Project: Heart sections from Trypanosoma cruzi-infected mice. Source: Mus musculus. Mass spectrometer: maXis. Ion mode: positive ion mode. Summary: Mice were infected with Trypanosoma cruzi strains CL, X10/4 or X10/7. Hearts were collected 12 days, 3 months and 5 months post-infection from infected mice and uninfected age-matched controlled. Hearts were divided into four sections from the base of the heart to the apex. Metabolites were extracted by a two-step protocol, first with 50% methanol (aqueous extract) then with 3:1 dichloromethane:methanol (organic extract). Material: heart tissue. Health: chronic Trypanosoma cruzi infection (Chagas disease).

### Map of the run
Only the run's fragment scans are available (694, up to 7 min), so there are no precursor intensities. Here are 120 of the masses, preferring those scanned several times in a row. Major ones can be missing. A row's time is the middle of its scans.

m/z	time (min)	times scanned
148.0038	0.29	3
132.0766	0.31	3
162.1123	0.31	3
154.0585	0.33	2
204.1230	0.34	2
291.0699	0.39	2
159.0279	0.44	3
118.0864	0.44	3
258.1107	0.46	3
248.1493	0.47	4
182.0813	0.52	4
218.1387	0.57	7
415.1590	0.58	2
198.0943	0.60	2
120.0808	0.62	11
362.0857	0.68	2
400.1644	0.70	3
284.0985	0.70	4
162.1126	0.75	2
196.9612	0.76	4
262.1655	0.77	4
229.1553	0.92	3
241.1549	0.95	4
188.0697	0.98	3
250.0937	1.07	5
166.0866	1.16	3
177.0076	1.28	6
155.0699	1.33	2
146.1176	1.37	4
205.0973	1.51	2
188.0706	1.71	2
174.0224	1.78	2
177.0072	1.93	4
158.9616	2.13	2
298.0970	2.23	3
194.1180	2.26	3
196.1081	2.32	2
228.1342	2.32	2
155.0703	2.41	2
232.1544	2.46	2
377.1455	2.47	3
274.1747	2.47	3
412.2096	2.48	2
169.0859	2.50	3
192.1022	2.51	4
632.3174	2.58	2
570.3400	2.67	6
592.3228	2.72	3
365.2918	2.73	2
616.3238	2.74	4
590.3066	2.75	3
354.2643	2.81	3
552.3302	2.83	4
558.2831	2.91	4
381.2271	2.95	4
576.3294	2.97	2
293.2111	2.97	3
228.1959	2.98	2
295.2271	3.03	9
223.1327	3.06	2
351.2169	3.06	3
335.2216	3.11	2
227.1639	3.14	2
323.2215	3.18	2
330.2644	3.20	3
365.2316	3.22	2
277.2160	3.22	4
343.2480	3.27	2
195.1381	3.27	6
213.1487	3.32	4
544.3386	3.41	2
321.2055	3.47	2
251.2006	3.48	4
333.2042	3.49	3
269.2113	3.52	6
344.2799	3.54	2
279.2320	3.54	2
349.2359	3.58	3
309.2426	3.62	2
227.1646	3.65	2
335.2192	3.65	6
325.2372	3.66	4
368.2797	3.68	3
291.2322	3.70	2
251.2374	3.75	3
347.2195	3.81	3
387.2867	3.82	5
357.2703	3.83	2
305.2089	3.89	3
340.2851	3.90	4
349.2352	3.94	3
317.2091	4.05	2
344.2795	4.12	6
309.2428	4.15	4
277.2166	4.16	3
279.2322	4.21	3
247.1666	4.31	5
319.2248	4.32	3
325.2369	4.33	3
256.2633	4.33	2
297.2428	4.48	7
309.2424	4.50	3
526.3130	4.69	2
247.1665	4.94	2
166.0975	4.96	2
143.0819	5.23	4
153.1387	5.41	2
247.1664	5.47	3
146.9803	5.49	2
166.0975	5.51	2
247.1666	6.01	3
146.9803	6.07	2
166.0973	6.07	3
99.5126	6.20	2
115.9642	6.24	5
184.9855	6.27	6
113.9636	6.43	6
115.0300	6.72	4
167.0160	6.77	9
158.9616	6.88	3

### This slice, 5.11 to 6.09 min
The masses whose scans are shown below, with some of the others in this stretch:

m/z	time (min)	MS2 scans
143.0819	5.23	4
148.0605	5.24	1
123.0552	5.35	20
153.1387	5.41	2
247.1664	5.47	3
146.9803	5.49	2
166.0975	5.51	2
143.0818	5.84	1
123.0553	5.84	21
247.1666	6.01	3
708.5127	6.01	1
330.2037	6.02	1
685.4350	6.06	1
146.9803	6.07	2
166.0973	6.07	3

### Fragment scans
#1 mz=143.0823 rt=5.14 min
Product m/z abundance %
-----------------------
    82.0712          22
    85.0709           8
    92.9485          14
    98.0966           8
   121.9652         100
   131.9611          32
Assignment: Tentative composition C6H11N2O2+. Much of the strong signal is not assigned to this ion.

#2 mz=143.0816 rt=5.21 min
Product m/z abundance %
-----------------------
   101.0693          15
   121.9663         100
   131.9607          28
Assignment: Tentative composition C6H11N2O2+. Much of the strong signal is not assigned to this ion.

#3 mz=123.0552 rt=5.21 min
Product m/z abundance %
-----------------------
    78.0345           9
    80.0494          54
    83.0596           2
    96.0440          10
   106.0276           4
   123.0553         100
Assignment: [M+H]+ of C6H6N2O, probably Nicotinamide, NC(=O)c1cccnc1. (p = 0.90). Class: Pyridines and derivatives.
Fragment ions:
  m/z 123.0553 C6H7N2O+ (precursor)
  m/z 106.0276 C6H4NO+ loss of NH3
  m/z 96.0440 C5H6NO+ loss of HCN
  m/z 80.0494 C5H6N+ loss of HNCO
  m/z 78.0345 C5H4N+ loss of CH3NO
Chance of each structure for C6H6N2O [M+H]+:
  Nicotinamide, NC(=O)c1cccnc1 0.90
  not listed 0.10

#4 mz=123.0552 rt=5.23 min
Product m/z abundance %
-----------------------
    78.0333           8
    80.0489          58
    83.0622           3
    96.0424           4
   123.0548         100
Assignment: [M+H]+ of C6H6N2O, probably Nicotinamide, NC(=O)c1cccnc1. (p = 0.89).
Fragment ions:
  m/z 123.0548 C6H7N2O+ (precursor)
  m/z 80.0489 C5H6N+ loss of HNCO
  m/z 78.0333 C5H4N+ loss of CH3NO
Chance of each structure for C6H6N2O [M+H]+:
  Nicotinamide, NC(=O)c1cccnc1 0.89
  not listed 0.11

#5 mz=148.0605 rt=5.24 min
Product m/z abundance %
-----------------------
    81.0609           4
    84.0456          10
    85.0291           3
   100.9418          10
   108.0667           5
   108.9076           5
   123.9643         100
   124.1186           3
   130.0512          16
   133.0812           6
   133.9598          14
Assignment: The ion is C5H10NO4+. Much of the strong signal is not assigned to this ion.

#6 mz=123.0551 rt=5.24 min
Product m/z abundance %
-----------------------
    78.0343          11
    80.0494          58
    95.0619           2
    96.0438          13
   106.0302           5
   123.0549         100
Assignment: [M+H]+ of C6H6N2O, probably Nicotinamide, NC(=O)c1cccnc1. (p = 0.90).
Fragment ions:
  m/z 123.0549 C6H7N2O+ (precursor)
  m/z 106.0302 C6H4NO+ loss of NH3
  m/z 96.0438 C5H6NO+ loss of HCN
  m/z 80.0494 C5H6N+ loss of HNCO
  m/z 78.0343 C5H4N+ loss of CH3NO
Chance of each structure for C6H6N2O [M+H]+:
  Nicotinamide, NC(=O)c1cccnc1 0.90
  not listed 0.10

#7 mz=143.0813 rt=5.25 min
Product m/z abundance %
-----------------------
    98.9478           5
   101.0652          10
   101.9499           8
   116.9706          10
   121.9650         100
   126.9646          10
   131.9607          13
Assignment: The ion is C6H11N2O2+. A better scan would help confirm this. Much of the strong signal is not assigned to this ion.

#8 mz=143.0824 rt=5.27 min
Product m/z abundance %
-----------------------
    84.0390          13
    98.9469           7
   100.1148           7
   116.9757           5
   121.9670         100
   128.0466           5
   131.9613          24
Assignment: The ion is C6H11N2O2+. A better scan would help confirm this. Much of the strong signal is not assigned to this ion.

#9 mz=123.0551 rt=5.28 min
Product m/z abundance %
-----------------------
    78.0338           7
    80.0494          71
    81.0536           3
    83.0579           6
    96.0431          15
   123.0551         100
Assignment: [M+H]+ of C6H6N2O, probably Nicotinamide, NC(=O)c1cccnc1. (p = 0.89).
Fragment ions:
  m/z 123.0551 C6H7N2O+ (precursor)
  m/z 96.0431 C5H6NO+ loss of HCN
  m/z 80.0494 C5H6N+ loss of HNCO
  m/z 78.0338 C5H4N+ loss of CH3NO
Chance of each structure for C6H6N2O [M+H]+:
  Nicotinamide, NC(=O)c1cccnc1 0.89
  not listed 0.11

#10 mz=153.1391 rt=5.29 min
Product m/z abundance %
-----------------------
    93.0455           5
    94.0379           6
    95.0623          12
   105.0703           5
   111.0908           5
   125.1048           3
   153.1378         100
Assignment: The ion is C9H17N2+. A better scan would help confirm this.

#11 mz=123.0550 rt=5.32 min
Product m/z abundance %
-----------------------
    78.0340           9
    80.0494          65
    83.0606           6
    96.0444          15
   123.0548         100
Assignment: [M+H]+ of C6H6N2O, probably Nicotinamide, NC(=O)c1cccnc1. (p = 0.89).
Fragment ions:
  m/z 123.0548 C6H7N2O+ (precursor)
  m/z 96.0444 C5H6NO+ loss of HCN
  m/z 80.0494 C5H6N+ loss of HNCO
  m/z 78.0340 C5H4N+ loss of CH3NO
Chance of each structure for C6H6N2O [M+H]+:
  Nicotinamide, NC(=O)c1cccnc1 0.89
  not listed 0.11

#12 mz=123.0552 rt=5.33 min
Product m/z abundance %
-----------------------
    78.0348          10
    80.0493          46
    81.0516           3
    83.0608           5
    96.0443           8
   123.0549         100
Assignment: [M+H]+ of C6H6N2O, probably Nicotinamide, NC(=O)c1cccnc1. (p = 0.89). Class: Pyridines and derivatives.
Fragment ions:
  m/z 123.0549 C6H7N2O+ (precursor)
  m/z 96.0443 C5H6NO+ loss of HCN
  m/z 80.0493 C5H6N+ loss of HNCO
  m/z 78.0348 C5H4N+ loss of CH3NO
Chance of each structure for C6H6N2O [M+H]+:
  Nicotinamide, NC(=O)c1cccnc1 0.89
  not listed 0.11

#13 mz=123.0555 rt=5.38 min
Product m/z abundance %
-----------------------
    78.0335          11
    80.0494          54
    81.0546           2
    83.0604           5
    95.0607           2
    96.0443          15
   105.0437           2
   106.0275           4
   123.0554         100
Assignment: [M+H]+ of C6H6N2O, probably Nicotinamide, NC(=O)c1cccnc1. (p = 0.90).
Fragment ions:
  m/z 123.0554 C6H7N2O+ (precursor)
  m/z 106.0275 C6H4NO+ loss of NH3
  m/z 96.0443 C5H6NO+ loss of HCN
  m/z 80.0494 C5H6N+ loss of HNCO
  m/z 78.0335 C5H4N+ loss of CH3NO
Chance of each structure for C6H6N2O [M+H]+:
  Nicotinamide, NC(=O)c1cccnc1 0.90
  not listed 0.10

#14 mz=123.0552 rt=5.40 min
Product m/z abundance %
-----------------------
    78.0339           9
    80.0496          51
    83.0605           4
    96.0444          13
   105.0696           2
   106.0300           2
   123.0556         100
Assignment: [M+H]+ of C6H6N2O, probably Nicotinamide, NC(=O)c1cccnc1. (p = 0.89). Class: Pyridines and derivatives.
Fragment ions:
  m/z 123.0556 C6H7N2O+ (precursor)
  m/z 96.0444 C5H6NO+ loss of HCN
  m/z 80.0496 C5H6N+ loss of HNCO
  m/z 78.0339 C5H4N+ loss of CH3NO
Chance of each structure for C6H6N2O [M+H]+:
  Nicotinamide, NC(=O)c1cccnc1 0.89
  not listed 0.11

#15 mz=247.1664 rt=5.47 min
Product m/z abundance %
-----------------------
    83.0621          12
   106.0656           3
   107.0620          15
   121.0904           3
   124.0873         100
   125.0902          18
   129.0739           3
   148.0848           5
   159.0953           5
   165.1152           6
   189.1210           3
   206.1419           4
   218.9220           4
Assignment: The ion is C12H19N6+. A better scan would help confirm this. (p = 0.97).
Fragment ions:
  m/z 124.0873 C6H10N3+

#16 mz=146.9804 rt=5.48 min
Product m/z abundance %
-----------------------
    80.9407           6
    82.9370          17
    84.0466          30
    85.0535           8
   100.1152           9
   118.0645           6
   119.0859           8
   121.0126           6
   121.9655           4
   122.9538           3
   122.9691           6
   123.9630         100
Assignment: Likely inorganic or metal-containing ion. A better scan would help confirm this. (p = 0.74)

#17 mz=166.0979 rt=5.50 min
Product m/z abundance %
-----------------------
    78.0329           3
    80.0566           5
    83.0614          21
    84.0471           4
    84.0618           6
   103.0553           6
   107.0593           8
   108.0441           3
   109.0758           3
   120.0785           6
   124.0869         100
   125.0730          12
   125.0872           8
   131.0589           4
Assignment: Ion C8H12N3O+, likely [M+H]+ of C8H11N3O; structure open. (p = 0.86).
Fragment ions:
  m/z 124.0869 C6H10N3+ loss of C2H2O
  m/z 107.0593 C6H7N2+ loss of C2H5NO
  m/z 83.0614 C4H7N2+ loss of C4H5NO
Chance of each structure for C8H11N3O [M+H]+:
  N-(2,5-dimethylpyrimidin-4-yl)acetamide, CC(=O)Nc1nc(C)ncc1C (in silico) 0.09
  CC(=O)Nc1cnc(C)nc1C (in silico) 0.04
  CC(=O)Nc1nc(C)cnc1C (in silico) 0.04
  not listed 0.83

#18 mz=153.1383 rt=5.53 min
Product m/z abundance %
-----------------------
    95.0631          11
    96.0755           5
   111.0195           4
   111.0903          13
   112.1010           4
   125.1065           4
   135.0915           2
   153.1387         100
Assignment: The ion is C9H17N2+. A better scan would help confirm this.

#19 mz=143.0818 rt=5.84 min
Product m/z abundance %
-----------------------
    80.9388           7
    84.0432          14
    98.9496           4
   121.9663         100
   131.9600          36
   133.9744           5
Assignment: Tentative composition C6H11N2O2+. Much of the strong signal is not assigned to this ion.

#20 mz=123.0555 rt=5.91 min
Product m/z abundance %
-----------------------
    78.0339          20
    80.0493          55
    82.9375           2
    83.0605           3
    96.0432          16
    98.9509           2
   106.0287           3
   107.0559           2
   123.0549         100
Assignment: [M+H]+ of C6H6N2O, probably Nicotinamide, NC(=O)c1cccnc1. (p = 0.90).
Fragment ions:
  m/z 123.0549 C6H7N2O+ (precursor)
  m/z 106.0287 C6H4NO+ loss of NH3
  m/z 96.0432 C5H6NO+ loss of HCN
  m/z 80.0493 C5H6N+ loss of HNCO
  m/z 78.0339 C5H4N+ loss of CH3NO
Chance of each structure for C6H6N2O [M+H]+:
  Nicotinamide, NC(=O)c1cccnc1 0.90
  not listed 0.10

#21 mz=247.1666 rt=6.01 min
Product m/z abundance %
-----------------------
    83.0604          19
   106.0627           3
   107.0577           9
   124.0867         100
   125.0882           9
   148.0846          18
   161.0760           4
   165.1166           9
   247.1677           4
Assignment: The ion is C12H19N6+. A better scan would help confirm this. (p = 0.95).
Fragment ions:
  m/z 247.1677 C12H19N6+ (precursor)
  m/z 124.0867 C6H10N3+
  m/z 83.0604 C4H7N2+

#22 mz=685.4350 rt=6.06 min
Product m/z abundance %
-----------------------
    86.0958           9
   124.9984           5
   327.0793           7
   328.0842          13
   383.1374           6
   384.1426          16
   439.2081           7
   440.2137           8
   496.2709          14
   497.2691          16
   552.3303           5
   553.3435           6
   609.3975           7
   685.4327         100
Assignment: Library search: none. No formula scored well. Fragments with one fitting formula: 86.0958 C5H12N+.

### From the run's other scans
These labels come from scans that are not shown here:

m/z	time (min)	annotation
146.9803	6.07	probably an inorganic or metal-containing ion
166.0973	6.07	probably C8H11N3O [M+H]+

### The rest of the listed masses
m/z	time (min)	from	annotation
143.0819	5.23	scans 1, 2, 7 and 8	tentatively C6H11N2O2+ (the spectrum may be mixed)
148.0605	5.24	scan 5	probably C5H10NO4+ (the spectrum may be mixed)
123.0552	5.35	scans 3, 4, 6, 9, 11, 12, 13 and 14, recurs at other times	likely Nicotinamide, C6H6N2O [M+H]+ (perhaps background, or a peak's tail)
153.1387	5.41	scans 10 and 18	probably C9H17N2+
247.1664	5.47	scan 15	probably C12H19N6+
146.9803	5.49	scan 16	probably an inorganic or metal-containing ion
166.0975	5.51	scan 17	probably C8H11N3O [M+H]+
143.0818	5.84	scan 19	tentatively C6H11N2O2+ (the spectrum may be mixed)
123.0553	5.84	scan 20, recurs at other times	likely Nicotinamide, C6H6N2O [M+H]+ (perhaps background, or a peak's tail)
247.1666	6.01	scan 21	probably C12H19N6+
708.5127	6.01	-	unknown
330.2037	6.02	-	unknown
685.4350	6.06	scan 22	unknown